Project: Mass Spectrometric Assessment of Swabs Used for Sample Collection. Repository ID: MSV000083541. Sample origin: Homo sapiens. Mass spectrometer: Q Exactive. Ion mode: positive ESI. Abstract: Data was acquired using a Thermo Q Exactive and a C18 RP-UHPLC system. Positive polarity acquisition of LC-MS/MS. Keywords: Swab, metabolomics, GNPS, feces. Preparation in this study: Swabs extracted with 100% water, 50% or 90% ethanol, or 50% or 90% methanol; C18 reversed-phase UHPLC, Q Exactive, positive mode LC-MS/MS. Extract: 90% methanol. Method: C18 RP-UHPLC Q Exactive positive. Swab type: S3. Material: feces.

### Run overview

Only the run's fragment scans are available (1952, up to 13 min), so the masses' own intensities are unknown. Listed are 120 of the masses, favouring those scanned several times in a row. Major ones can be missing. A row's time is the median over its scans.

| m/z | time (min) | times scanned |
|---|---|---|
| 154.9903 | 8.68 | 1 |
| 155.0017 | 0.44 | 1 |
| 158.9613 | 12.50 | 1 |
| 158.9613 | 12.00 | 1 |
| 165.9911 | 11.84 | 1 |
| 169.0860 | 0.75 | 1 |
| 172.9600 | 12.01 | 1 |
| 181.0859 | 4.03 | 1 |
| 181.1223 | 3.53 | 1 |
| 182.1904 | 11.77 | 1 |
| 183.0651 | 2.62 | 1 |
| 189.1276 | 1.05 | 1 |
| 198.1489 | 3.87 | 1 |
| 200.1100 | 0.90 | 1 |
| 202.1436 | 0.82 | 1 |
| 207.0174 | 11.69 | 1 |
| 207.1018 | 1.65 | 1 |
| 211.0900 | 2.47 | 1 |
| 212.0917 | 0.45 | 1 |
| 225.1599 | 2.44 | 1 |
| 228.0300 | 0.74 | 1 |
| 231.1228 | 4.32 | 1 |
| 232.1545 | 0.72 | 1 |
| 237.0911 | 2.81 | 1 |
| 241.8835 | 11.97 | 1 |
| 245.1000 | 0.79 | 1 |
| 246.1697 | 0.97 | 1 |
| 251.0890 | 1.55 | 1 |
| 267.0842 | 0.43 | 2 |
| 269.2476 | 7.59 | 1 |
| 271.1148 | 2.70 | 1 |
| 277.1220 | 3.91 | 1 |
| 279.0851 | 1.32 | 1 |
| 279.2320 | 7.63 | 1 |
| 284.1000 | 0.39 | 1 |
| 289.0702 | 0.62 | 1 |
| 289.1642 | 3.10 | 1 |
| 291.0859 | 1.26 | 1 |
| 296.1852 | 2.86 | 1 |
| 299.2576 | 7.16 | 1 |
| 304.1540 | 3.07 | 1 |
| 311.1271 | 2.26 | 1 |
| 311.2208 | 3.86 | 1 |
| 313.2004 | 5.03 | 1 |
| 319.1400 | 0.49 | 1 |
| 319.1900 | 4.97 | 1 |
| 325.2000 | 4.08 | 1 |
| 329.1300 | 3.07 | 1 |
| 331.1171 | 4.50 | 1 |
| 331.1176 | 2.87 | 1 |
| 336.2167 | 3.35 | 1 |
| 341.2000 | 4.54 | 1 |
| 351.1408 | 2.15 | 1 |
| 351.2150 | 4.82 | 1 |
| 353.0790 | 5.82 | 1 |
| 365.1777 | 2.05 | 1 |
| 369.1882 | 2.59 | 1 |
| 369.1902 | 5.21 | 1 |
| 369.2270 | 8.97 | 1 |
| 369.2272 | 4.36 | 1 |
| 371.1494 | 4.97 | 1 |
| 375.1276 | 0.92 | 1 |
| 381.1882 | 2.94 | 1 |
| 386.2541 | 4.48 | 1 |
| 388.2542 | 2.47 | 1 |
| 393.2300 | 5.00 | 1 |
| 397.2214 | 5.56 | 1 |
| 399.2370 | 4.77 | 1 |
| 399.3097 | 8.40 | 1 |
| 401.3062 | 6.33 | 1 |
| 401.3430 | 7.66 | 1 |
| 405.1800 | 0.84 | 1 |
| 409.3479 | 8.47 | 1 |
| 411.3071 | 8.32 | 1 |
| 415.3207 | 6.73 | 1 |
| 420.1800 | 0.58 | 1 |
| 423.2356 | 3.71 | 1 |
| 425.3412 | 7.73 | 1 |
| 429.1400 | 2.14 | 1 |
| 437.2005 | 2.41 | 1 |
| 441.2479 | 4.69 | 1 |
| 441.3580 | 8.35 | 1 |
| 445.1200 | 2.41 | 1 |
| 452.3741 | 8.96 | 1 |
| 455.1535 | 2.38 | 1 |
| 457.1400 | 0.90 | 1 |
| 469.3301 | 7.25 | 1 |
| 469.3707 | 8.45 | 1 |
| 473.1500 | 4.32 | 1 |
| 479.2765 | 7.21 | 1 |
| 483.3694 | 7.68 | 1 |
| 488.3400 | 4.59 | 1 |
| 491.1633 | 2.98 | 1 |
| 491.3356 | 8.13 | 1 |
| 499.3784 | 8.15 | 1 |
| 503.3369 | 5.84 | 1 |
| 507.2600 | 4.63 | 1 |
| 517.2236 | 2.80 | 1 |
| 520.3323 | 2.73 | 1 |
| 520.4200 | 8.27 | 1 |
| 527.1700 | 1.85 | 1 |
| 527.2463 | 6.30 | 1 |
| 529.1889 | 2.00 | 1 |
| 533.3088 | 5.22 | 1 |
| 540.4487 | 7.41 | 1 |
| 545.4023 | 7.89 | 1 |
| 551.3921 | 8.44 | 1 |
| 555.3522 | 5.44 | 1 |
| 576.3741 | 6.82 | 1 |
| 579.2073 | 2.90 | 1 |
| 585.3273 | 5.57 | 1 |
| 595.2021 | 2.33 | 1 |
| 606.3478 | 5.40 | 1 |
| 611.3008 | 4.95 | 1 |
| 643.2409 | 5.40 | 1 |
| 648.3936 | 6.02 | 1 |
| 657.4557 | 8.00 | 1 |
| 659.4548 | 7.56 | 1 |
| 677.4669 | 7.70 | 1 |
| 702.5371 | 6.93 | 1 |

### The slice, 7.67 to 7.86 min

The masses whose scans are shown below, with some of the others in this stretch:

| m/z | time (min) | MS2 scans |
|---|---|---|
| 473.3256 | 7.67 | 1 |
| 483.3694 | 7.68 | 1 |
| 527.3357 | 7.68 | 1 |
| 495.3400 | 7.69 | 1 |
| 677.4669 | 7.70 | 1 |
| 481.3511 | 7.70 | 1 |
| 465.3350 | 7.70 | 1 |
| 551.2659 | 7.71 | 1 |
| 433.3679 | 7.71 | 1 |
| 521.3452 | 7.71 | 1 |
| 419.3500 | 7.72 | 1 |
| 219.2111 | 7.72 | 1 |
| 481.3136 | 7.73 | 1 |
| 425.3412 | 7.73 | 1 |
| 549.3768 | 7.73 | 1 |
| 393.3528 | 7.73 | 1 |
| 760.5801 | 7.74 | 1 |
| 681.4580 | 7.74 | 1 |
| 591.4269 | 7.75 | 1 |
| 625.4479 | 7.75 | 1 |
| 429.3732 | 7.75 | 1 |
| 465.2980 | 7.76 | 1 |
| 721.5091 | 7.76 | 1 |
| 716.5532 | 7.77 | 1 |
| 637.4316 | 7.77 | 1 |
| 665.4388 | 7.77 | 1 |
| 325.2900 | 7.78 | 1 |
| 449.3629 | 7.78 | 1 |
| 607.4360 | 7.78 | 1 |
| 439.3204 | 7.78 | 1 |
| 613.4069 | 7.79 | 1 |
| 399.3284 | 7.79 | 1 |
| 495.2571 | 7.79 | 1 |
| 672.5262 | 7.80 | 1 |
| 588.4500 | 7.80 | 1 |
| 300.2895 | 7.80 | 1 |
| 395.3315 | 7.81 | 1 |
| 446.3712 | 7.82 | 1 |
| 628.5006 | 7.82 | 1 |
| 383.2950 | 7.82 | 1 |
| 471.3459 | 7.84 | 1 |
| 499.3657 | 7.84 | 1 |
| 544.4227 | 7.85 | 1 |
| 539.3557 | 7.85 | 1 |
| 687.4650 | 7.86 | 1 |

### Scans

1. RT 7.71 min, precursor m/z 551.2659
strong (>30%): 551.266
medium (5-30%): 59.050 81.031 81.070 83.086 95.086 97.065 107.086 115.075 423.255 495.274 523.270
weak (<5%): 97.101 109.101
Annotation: Ranked ion formulas (unconfirmed): C32H39O8+, score 0.12. By mass alone: 115.075 C6H11O2+, 109.101 C8H13+, 107.086 C8H11+, 97.101 C7H13+, 97.065 C6H9O+, 95.086 C7H11+, 83.086 C6H11+, 81.070 C6H9+, 59.050 C3H7O+.

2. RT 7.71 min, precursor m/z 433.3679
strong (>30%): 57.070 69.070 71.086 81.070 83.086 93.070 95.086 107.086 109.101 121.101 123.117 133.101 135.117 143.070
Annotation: The ion is C28H49O3+. Confidence 0.93.
Peaks:
- 143.070: C7H11O3+
- 135.117: C10H15+
- 123.117: C9H15+
- 109.101: C8H13+
- 107.086: C8H11+
- 95.086: C7H11+
- 93.070: C7H9+
- 83.086: C6H11+
- 81.070: C6H9+
- 71.086: C5H11+
- 69.070: C5H9+
- 57.070: C4H9+

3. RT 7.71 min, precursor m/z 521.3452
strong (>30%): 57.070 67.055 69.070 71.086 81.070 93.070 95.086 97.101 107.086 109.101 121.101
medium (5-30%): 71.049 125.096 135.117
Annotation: Ranked ion formulas (unconfirmed): C30H49O7+, score 0.23. By mass alone: 135.117 C10H15+, 109.101 C8H13+, 107.086 C8H11+, 97.101 C7H13+, 95.086 C7H11+, 93.070 C7H9+, 81.070 C6H9+, 71.086 C5H11+, 71.049 C4H7O+, 69.070 C5H9+, 67.055 C5H7+, 57.070 C4H9+.

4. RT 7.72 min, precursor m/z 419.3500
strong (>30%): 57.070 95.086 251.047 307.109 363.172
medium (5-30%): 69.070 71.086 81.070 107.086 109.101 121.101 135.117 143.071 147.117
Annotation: By mass alone: 147.117 C11H15+, 143.071 C7H11O3+, 135.117 C10H15+, 109.101 C8H13+, 107.086 C8H11+, 95.086 C7H11+, 81.070 C6H9+, 71.086 C5H11+, 69.070 C5H9+, 57.070 C4H9+.

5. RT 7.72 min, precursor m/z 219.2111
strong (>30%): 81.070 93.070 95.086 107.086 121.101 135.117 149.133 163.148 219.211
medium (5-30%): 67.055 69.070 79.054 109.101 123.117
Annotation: The ion is C16H27+. Confidence 1.00.
Peaks:
- 219.211: C16H27+ (precursor)
- 163.148: C12H19+
- 149.133: C11H17+
- 135.117: C10H15+
- 123.117: C9H15+
- 109.101: C8H13+
- 107.086: C8H11+
- 95.086: C7H11+
- 93.070: C7H9+
- 81.070: C6H9+
- 79.054: C6H7+
- 69.070: C5H9+
- 67.055: C5H7+

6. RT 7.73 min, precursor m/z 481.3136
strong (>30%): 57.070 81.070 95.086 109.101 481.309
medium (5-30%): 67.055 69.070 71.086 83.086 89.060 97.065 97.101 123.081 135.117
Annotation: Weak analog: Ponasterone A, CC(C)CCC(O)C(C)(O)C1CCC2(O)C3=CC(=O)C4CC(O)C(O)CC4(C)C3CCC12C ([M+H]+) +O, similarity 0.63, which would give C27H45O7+. Ranked ion formulas (unconfirmed): C25H46NaO7+, score 0.12. By mass alone: 135.117 C10H15+, 123.081 C8H11O+, 109.101 C8H13+, 97.101 C7H13+, 97.065 C6H9O+, 95.086 C7H11+, 89.060 C4H9O2+, 83.086 C6H11+, 81.070 C6H9+, 71.086 C5H11+, 69.070 C5H9+, 67.055 C5H7+, 57.070 C4H9+. Commonly read as 89.060 (polyethylene glycol unit), though other structures fit.

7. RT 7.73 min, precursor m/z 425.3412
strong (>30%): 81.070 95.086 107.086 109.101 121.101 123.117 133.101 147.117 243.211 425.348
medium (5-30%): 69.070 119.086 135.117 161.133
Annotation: The ion is C29H45O2+. Confidence 0.90.
Peaks:
- 243.211: C18H27+
- 161.133: C12H17+
- 147.117: C11H15+
- 135.117: C10H15+
- 123.117: C9H15+
- 119.086: C9H11+
- 109.101: C8H13+
- 107.086: C8H11+
- 95.086: C7H11+
- 81.070: C6H9+
- 69.070: C5H9+

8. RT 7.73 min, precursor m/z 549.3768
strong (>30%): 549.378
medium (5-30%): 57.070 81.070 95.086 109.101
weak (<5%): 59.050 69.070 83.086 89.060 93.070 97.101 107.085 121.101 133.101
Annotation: Ranked ion formulas (unconfirmed): C32H53O7+, score 0.34. By mass alone: 109.101 C8H13+, 107.085 C8H11+, 97.101 C7H13+, 95.086 C7H11+, 93.070 C7H9+, 89.060 C4H9O2+, 83.086 C6H11+, 81.070 C6H9+, 69.070 C5H9+, 59.050 C3H7O+, 57.070 C4H9+. Commonly read as 89.060 (polyethylene glycol unit), though other structures fit.

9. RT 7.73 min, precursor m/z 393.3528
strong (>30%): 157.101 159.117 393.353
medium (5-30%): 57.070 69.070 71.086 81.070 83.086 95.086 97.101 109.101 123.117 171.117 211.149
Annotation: Ranked ion formulas (unconfirmed): C29H45+, score 0.50. By mass alone: 171.117 C13H15+, 159.117 C12H15+, 157.101 C12H13+, 123.117 C9H15+, 109.101 C8H13+, 97.101 C7H13+, 95.086 C7H11+, 83.086 C6H11+, 81.070 C6H9+, 71.086 C5H11+, 69.070 C5H9+, 57.070 C4H9+.

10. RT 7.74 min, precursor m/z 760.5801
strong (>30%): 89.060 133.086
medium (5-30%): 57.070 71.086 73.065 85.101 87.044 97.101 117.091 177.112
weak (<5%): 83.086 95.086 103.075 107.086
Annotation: [M+NH4]+ of C38H78O13; a weak lead is CCCCCCCCCCCCCCOCCOCCOCCOCCOCCOCCOCCOCCOCCOCCOCCOCCO or something close to it. Confidence 0.52. Likely class: Organooxygen compounds.
Peaks:
- 177.112: C8H17O4+
- 117.091: C6H13O2+
- 97.101: C7H13+
- 89.060: C4H9O2+
- 87.044: C4H7O2+
- 85.101: C6H13+
- 73.065: C4H9O+
- 71.086: C5H11+
- 57.070: C4H9+

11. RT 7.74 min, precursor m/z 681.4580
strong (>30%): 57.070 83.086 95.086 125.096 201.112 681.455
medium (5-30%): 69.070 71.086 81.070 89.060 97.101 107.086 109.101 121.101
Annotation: [M+Na]+ of C36H66O10; a weak lead is CCCCCCCCCCCCc1ccc(OCCOCCOCCOCCOCCOCCOCCOCCOCCO)cc1 or something close to it. Another ion of the same compound would help confirm this. Confidence 0.51.
Peaks:
- 681.455: C36H66NaO10+ (precursor)
- 201.112: C10H17O4+
- 109.101: C8H13+
- 107.086: C8H11+
- 97.101: C7H13+
- 95.086: C7H11+
- 83.086: C6H11+
- 81.070: C6H9+
- 71.086: C5H11+
- 69.070: C5H9+
- 57.070: C4H9+

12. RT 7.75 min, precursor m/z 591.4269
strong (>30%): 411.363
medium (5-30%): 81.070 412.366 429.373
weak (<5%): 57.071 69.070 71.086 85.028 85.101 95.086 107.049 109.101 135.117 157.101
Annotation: [M+H]+ of C35H58O7; a weak lead is CCC(CCC(C)C1CCC2C3C(=O)C=C4CC(OC5OC(CO)C(O)C(O)C5O)CCC4(C)C3CCC12C)C(C)C or something close to it. Confidence 0.67. Likely class: Steroids and steroid derivatives.
Peaks:
- 429.373: C29H49O2+
- 411.363: C29H47O+
- 95.086: C7H11+
- 81.070: C6H9+

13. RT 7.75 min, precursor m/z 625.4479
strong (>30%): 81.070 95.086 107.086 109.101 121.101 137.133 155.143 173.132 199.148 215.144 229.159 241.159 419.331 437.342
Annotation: Tentative composition C39H61O6+. Confidence 0.85.
Peaks:
- 437.342: C30H45O2+
- 419.331: C30H43O+
- 241.159: C17H21O+
- 229.159: C16H21O+
- 215.144: C15H19O+
- 199.148: C15H19+
- 173.132: C13H17+
- 155.143: C10H19O+
- 137.133: C10H17+
- 109.101: C8H13+
- 107.086: C8H11+
- 95.086: C7H11+
- 81.070: C6H9+

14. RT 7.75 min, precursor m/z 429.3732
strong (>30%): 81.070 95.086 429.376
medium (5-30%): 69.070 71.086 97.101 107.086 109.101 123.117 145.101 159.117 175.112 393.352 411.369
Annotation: [M+H]+ of C29H48O2; a weak lead is CCC(CCC(C)C1CCC2C3C(=O)C=C4CC(O)CCC4(C)C3CCC12C)C(C)C or something close to it. Confidence 0.51. Likely class: Steroids and steroid derivatives.
Structure candidates for C29H48O2 [M+H]+, most likely first:
- 28% CCC(CCC(C)C1CCC2C3C(=O)C=C4CC(O)CCC4(C)C3CCC12C)C(C)C
- 8% Stigmastane-3,6-dione, CCC(CCC(C)C1CCC2C3CC(=O)C4CC(=O)CCC4(C)C3CCC12C)C(C)C
- 4% CCC(CCC(C)C1CCC2C3C(C=O)=C4CC(O)CCC4(C)C3CCC12C)C(C)C
- 3% CCC(CCC(C)C1CCC2C3C(=O)C(=O)C4CCCCC4(C)C3CCC12C)C(C)C
- 57% not listed
Peaks:
- 429.376: C29H49O2+ (precursor)
- 393.352: C29H45+
- 175.112: C12H15O+
- 159.117: C12H15+
- 145.101: C11H13+
- 123.117: C9H15+
- 109.101: C8H13+
- 107.086: C8H11+
- 97.101: C7H13+
- 95.086: C7H11+
- 81.070: C6H9+
- 71.086: C5H11+
- 69.070: C5H9+

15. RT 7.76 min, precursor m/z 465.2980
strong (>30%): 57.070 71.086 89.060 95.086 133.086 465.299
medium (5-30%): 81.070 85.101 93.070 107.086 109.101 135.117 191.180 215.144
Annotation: Tentative composition C30H41O4+. The call may need more than this one scan. Confidence 0.56.
Peaks:
- 465.299: C30H41O4+ (precursor)
- 215.144: C15H19O+
- 191.180: C14H23+
- 135.117: C10H15+
- 109.101: C8H13+
- 107.086: C8H11+
- 95.086: C7H11+
- 93.070: C7H9+
- 85.101: C6H13+
- 81.070: C6H9+
- 71.086: C5H11+
- 57.070: C4H9+

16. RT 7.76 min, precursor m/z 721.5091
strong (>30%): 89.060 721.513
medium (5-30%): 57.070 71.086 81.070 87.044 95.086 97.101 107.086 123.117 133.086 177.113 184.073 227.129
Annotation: Ranked ion formulas (unconfirmed): C38H73O12+, score 0.71. Top candidate: [M+H]+ of C38H72O12. Assuming C38H73O12+: peaks explained: 227.129 C12H19O4+, 123.117 C9H15+, 107.086 C8H11+, 97.101 C7H13+, 95.086 C7H11+, 89.060 C4H9O2+, 87.044 C4H7O2+, 81.070 C6H9+, 71.086 C5H11+, 57.070 C4H9+.

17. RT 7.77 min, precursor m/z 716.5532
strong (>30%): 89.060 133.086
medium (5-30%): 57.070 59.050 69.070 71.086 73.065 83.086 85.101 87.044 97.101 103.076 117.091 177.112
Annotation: [M+NH4]+ of C36H74O12; a weak lead is CCCCCCCCCCCCCCOCCOCCOCCOCCOCCOCCOCCOCCOCCOCCOCCO or something close to it. Confidence 0.56. Likely class: Organooxygen compounds.
Peaks:
- 177.112: C8H17O4+
- 117.091: C6H13O2+
- 103.076: C5H11O2+
- 97.101: C7H13+
- 89.060: C4H9O2+
- 87.044: C4H7O2+
- 85.101: C6H13+
- 83.086: C6H11+
- 73.065: C4H9O+
- 71.086: C5H11+
- 69.070: C5H9+
- 59.050: C3H7O+
- 57.070: C4H9+

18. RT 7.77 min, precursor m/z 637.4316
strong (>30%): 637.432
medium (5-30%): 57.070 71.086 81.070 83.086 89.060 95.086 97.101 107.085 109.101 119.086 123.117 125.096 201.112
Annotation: Ion C34H62NaO9+, likely [M+Na]+ of C34H62O9; structure open. Another ion of the same compound would help confirm this. Confidence 0.82.
Peaks:
- 637.432: C34H62NaO9+ (precursor)
- 201.112: C10H17O4+
- 123.117: C9H15+
- 119.086: C9H11+
- 109.101: C8H13+
- 107.085: C8H11+
- 97.101: C7H13+
- 95.086: C7H11+
- 83.086: C6H11+
- 81.070: C6H9+
- 71.086: C5H11+
- 57.070: C4H9+

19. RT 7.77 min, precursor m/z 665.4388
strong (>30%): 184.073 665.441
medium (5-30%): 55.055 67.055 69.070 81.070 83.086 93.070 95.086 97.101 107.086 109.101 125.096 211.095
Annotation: By mass alone: 109.101 C8H13+, 107.086 C8H11+, 97.101 C7H13+, 95.086 C7H11+, 93.070 C7H9+, 83.086 C6H11+, 81.070 C6H9+, 69.070 C5H9+, 67.055 C5H7+, 55.055 C4H7+.

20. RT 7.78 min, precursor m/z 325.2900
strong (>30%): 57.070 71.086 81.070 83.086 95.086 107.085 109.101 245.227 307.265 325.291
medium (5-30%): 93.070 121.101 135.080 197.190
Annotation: Ranked ion formulas (unconfirmed): C24H37+, score 0.21. By mass alone: 109.101 C8H13+, 107.085 C8H11+, 95.086 C7H11+, 93.070 C7H9+, 83.086 C6H11+, 81.070 C6H9+, 71.086 C5H11+, 57.070 C4H9+.

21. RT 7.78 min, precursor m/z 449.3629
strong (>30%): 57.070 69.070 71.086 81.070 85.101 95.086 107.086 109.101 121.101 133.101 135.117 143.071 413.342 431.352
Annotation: The ion is C28H49O4+. Confidence 0.98.
Peaks:
- 431.352: C28H47O3+
- 413.342: C28H45O2+
- 143.071: C7H11O3+
- 135.117: C10H15+
- 109.101: C8H13+
- 107.086: C8H11+
- 95.086: C7H11+
- 85.101: C6H13+
- 81.070: C6H9+
- 71.086: C5H11+
- 69.070: C5H9+
- 57.070: C4H9+

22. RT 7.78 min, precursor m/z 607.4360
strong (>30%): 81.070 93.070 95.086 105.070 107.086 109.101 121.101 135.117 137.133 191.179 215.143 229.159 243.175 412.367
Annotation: Ranked ion formulas (unconfirmed): C39H59O5+, score 0.77. Top candidate: [M+H]+ of C39H58O5. Assuming C39H59O5+: fragment formulas: 243.175 C17H23O+, 229.159 C16H21O+, 215.143 C15H19O+, 191.179 C14H23+, 137.133 C10H17+, 135.117 C10H15+, 109.101 C8H13+, 107.086 C8H11+, 105.070 C8H9+, 95.086 C7H11+, 93.070 C7H9+, 81.070 C6H9+.

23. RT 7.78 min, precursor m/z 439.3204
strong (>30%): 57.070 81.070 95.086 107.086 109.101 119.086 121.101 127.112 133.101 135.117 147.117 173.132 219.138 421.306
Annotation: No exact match. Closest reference: a known compound, CC(=CCCC(C)C1CCC2(C)C3=CCC4C(C)(C)C(=O)CCC4(C)C3CCC12C)C(=O)O ([M+H]+ 455.3520), shifted by -16.0313 (-CH4). Formula C29H42O3, [M+H]+. The formula is firmer than the structure.
Peaks:
- 219.138: C14H19O2+
- 173.132: C13H17+
- 147.117: C11H15+
- 135.117: C10H15+
- 119.086: C9H11+
- 109.101: C8H13+
- 107.086: C8H11+
- 95.086: C7H11+
- 81.070: C6H9+

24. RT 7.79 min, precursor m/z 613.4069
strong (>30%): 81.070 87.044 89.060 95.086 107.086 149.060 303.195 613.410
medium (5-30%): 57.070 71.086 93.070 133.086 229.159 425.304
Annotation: Appears at about the same time as scan 12, and the two masses fit one molecule, C35H58O7, as [M+H]+ there and [M+Na]+ here. [M+Na]+ of C35H58O7; a weak lead is CCC(CCC(C)C1CCC2C3C(=O)C=C4CC(OC5OC(CO)C(O)C(O)C5O)CCC4(C)C3CCC12C)C(C)C or something close to it. Confidence 0.56. Likely class: Steroids and steroid derivatives. Another ion of the same compound would help confirm this.
Peaks:
- 613.410: C35H58NaO7+ (precursor)
- 303.195: C19H27O3+
- 229.159: C16H21O+
- 149.060: C9H9O2+
- 107.086: C8H11+
- 95.086: C7H11+
- 93.070: C7H9+
- 87.044: C4H7O2+
- 81.070: C6H9+
- 71.086: C5H11+
- 57.070: C4H9+

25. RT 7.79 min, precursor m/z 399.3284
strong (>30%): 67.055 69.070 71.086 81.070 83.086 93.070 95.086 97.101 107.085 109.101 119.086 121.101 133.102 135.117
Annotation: Ranked ion formulas (unconfirmed): C24H47O2S+, score 0.55. Assuming C24H47O2S+: assigned ions: 135.117 C10H15+, 119.086 C9H11+, 109.101 C8H13+, 107.085 C8H11+, 97.101 C7H13+, 95.086 C7H11+, 93.070 C7H9+, 83.086 C6H11+, 81.070 C6H9+, 71.086 C5H11+, 69.070 C5H9+, 67.055 C5H7+.

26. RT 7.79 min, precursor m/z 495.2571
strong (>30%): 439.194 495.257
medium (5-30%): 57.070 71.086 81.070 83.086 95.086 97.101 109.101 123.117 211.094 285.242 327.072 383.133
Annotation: Ranked ion formulas (unconfirmed): C24H40NaO9+, score 0.08. Precursor loses C4H8 to 439.194. By mass alone: 123.117 C9H15+, 109.101 C8H13+, 97.101 C7H13+, 95.086 C7H11+, 83.086 C6H11+, 81.070 C6H9+, 71.086 C5H11+, 57.070 C4H9+.

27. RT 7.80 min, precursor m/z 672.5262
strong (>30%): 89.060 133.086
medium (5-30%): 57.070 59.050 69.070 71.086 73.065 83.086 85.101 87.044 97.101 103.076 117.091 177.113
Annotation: [M+NH4]+ of C34H70O11; a weak lead is CCCCCCCCCCCCCCOCCOCCOCCOCCOCCOCCOCCOCCOCCOCCO or something close to it. Confidence 0.53. Likely class: Organooxygen compounds.
Structure candidates for C34H70O11 [M+NH4]+, most likely first:
- 35% CCCCCCCCCCCCCCOCCOCCOCCOCCOCCOCCOCCOCCOCCOCCO
- 65% not listed
Peaks:
- 177.113: C8H17O4+
- 117.091: C6H13O2+
- 103.076: C5H11O2+
- 97.101: C7H13+
- 89.060: C4H9O2+
- 87.044: C4H7O2+
- 85.101: C6H13+
- 83.086: C6H11+
- 73.065: C4H9O+
- 71.086: C5H11+
- 69.070: C5H9+
- 59.050: C3H7O+
- 57.070: C4H9+

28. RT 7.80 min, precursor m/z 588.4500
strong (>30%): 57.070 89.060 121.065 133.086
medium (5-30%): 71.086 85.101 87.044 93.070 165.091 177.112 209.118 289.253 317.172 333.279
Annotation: [M+NH4]+ of C32H58O8; a weak lead is CCCCCCCCCCCCc1ccc(OCCOCCOCCOCCOCCOCCOCCO)cc1 or something close to it. Confidence 0.52.
Structure candidates for C32H58O8 [M+NH4]+, most likely first:
- 9% CCCCCCCCCCCCc1ccc(OCCOCCOCCOCCOCCOCCOCCO)cc1
- 3% CCCCCCCCCCC(C)c1ccc(OCCOCCOCCOCCOCCOCCOCCO)cc1 (in silico)
- 88% not listed
Peaks:
- 289.253: C20H33O+
- 209.118: C12H17O3+
- 165.091: C10H13O2+
- 121.065: C8H9O+
- 93.070: C7H9+
- 87.044: C4H7O2+
- 85.101: C6H13+
- 71.086: C5H11+
- 57.070: C4H9+

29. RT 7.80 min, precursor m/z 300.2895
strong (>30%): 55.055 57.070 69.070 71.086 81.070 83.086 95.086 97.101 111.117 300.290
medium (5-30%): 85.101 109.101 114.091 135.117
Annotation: The ion is C18H38NO2+. Confidence 1.00. Likely class: Fatty Acyls.
Peaks:
- 300.290: C18H38NO2+ (precursor)
- 135.117: C10H15+
- 114.091: C6H12NO+
- 111.117: C8H15+
- 109.101: C8H13+
- 97.101: C7H13+
- 95.086: C7H11+
- 85.101: C6H13+
- 83.086: C6H11+
- 81.070: C6H9+
- 71.086: C5H11+
- 69.070: C5H9+
- 57.070: C4H9+
- 55.055: C4H7+

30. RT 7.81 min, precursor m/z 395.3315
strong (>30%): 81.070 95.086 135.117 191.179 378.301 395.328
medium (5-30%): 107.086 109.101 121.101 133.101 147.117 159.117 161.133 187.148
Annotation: By mass alone: 161.133 C12H17+, 159.117 C12H15+, 147.117 C11H15+, 135.117 C10H15+, 109.101 C8H13+, 107.086 C8H11+, 95.086 C7H11+, 81.070 C6H9+.

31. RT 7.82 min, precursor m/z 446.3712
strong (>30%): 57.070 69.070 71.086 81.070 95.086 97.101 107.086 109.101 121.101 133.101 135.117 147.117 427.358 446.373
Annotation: By mass alone: 147.117 C11H15+, 135.117 C10H15+, 109.101 C8H13+, 107.086 C8H11+, 97.101 C7H13+, 95.086 C7H11+, 81.070 C6H9+, 71.086 C5H11+, 69.070 C5H9+, 57.070 C4H9+.

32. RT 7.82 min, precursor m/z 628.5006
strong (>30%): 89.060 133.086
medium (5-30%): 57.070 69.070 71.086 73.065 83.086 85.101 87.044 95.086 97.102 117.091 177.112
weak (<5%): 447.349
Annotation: Ion C32H70NO10+, likely [M+NH4]+ of C32H66O10; structure open. Confidence 0.97. Likely class: Organooxygen compounds.
Peaks:
- 177.112: C8H17O4+
- 117.091: C6H13O2+
- 97.102: C7H13+
- 95.086: C7H11+
- 89.060: C4H9O2+
- 87.044: C4H7O2+
- 85.101: C6H13+
- 83.086: C6H11+
- 73.065: C4H9O+
- 71.086: C5H11+
- 69.070: C5H9+
- 57.070: C4H9+

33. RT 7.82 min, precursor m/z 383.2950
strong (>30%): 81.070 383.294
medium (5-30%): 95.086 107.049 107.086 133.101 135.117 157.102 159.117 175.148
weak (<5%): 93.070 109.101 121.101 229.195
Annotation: The ion is C26H39O2+. Confidence 0.99.
Peaks:
- 383.294: C26H39O2+ (precursor)
- 229.195: C17H25+
- 175.148: C13H19+
- 159.117: C12H15+
- 157.102: C12H13+
- 135.117: C10H15+
- 109.101: C8H13+
- 107.086: C8H11+
- 107.049: C7H7O+
- 95.086: C7H11+
- 93.070: C7H9+
- 81.070: C6H9+

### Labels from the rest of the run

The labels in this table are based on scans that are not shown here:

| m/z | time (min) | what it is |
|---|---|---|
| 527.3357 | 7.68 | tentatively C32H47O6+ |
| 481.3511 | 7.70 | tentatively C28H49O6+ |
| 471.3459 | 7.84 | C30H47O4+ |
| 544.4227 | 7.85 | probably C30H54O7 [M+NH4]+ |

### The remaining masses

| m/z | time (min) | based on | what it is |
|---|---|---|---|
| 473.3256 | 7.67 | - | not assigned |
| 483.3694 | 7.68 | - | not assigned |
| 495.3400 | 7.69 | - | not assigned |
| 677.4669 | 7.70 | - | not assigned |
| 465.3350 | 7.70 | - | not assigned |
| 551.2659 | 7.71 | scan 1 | not assigned |
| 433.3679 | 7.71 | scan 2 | C28H49O3+ |
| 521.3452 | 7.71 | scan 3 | not assigned |
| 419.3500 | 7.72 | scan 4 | not assigned |
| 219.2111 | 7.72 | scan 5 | C16H27+ |
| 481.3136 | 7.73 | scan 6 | not assigned |
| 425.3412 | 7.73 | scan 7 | C29H45O2+ |
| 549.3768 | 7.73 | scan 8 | not assigned |
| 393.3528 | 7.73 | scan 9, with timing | probably [M+H-2H2O]+ of the molecule that gives 429.3732 (C29H48O2) |
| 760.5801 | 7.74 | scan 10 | tentatively CCCCCCCCCCCCCCOCCOCCOCCOCCOCCOCCOCCOCCOCCOCCOCCOCCO or an isomer, C38H78O13 [M+NH4]+, usually a lab contaminant |
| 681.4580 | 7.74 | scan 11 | tentatively CCCCCCCCCCCCc1ccc(OCCOCCOCCOCCOCCOCCOCCOCCOCCO)cc1 or an isomer, C36H66O10 [M+Na]+, usually a lab contaminant |
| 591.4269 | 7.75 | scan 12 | tentatively CCC(CCC(C)C1CCC2C3C(=O)C=C4CC(OC5OC(CO)C(O)C(O)C5O)CCC4(C)C3CCC12C)C(C)C or an isomer, C35H58O7 [M+H]+ |
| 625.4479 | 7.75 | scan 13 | tentatively C39H61O6+ |
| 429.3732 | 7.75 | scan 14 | tentatively CCC(CCC(C)C1CCC2C3C(=O)C=C4CC(O)CCC4(C)C3CCC12C)C(C)C or an isomer, C29H48O2 [M+H]+ |
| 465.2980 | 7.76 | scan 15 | tentatively C30H41O4+ |
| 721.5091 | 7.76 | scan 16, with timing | probably [M+Na]+ of the molecule that gives 716.5532 (C36H74O12), usually a lab contaminant |
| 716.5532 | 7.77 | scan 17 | tentatively CCCCCCCCCCCCCCOCCOCCOCCOCCOCCOCCOCCOCCOCCOCCOCCO or an isomer, C36H74O12 [M+NH4]+, usually a lab contaminant |
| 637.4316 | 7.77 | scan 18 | probably C34H62O9 [M+Na]+ |
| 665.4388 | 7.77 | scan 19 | not assigned |
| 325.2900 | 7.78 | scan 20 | not assigned |
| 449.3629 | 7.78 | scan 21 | C28H49O4+ |
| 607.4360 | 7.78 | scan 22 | not assigned |
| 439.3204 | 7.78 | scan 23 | probably C29H42O3 [M+H]+ |
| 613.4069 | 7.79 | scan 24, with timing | probably [M+Na]+ of the molecule that gives 591.4269 (C35H58O7) |
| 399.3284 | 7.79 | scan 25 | not assigned |
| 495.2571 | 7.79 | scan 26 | not assigned |
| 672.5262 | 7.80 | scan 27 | tentatively CCCCCCCCCCCCCCOCCOCCOCCOCCOCCOCCOCCOCCOCCOCCO or an isomer, C34H70O11 [M+NH4]+, usually a lab contaminant |
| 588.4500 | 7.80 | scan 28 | tentatively CCCCCCCCCCCCc1ccc(OCCOCCOCCOCCOCCOCCOCCO)cc1 or an isomer, C32H58O8 [M+NH4]+, usually a lab contaminant |
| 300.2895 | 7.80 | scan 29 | C18H38NO2+ |
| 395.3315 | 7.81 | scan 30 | not assigned |
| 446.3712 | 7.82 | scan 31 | not assigned |
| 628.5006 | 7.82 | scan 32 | probably C32H66O10 [M+NH4]+ |
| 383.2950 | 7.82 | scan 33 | C26H39O2+ |
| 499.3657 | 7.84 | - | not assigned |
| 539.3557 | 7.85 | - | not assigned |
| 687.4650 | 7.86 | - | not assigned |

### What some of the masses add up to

- At 7.75 min, 2 masses probably come from one molecule, tentatively CCC(CCC(C)C1CCC2C3C(=O)C=C4CC(OC5OC(CO)C(O)C(O)C5O)CCC4(C)C3CCC12C)C(C)C or an isomer (C35H58O7): 591.4269 [M+H]+ and 613.4069 [M+Na]+.
- At 7.75 min, 2 masses probably come from one molecule, tentatively CCC(CCC(C)C1CCC2C3C(=O)C=C4CC(O)CCC4(C)C3CCC12C)C(C)C or an isomer (C29H48O2): 429.3732 [M+H]+ and 393.3528 [M+H-2H2O]+.
- At 7.77 min, 2 masses probably come from one molecule, tentatively CCCCCCCCCCCCCCOCCOCCOCCOCCOCCOCCOCCOCCOCCOCCOCCO or an isomer (C36H74O12), usually a lab contaminant: 716.5532 [M+NH4]+ and 721.5091 [M+Na]+.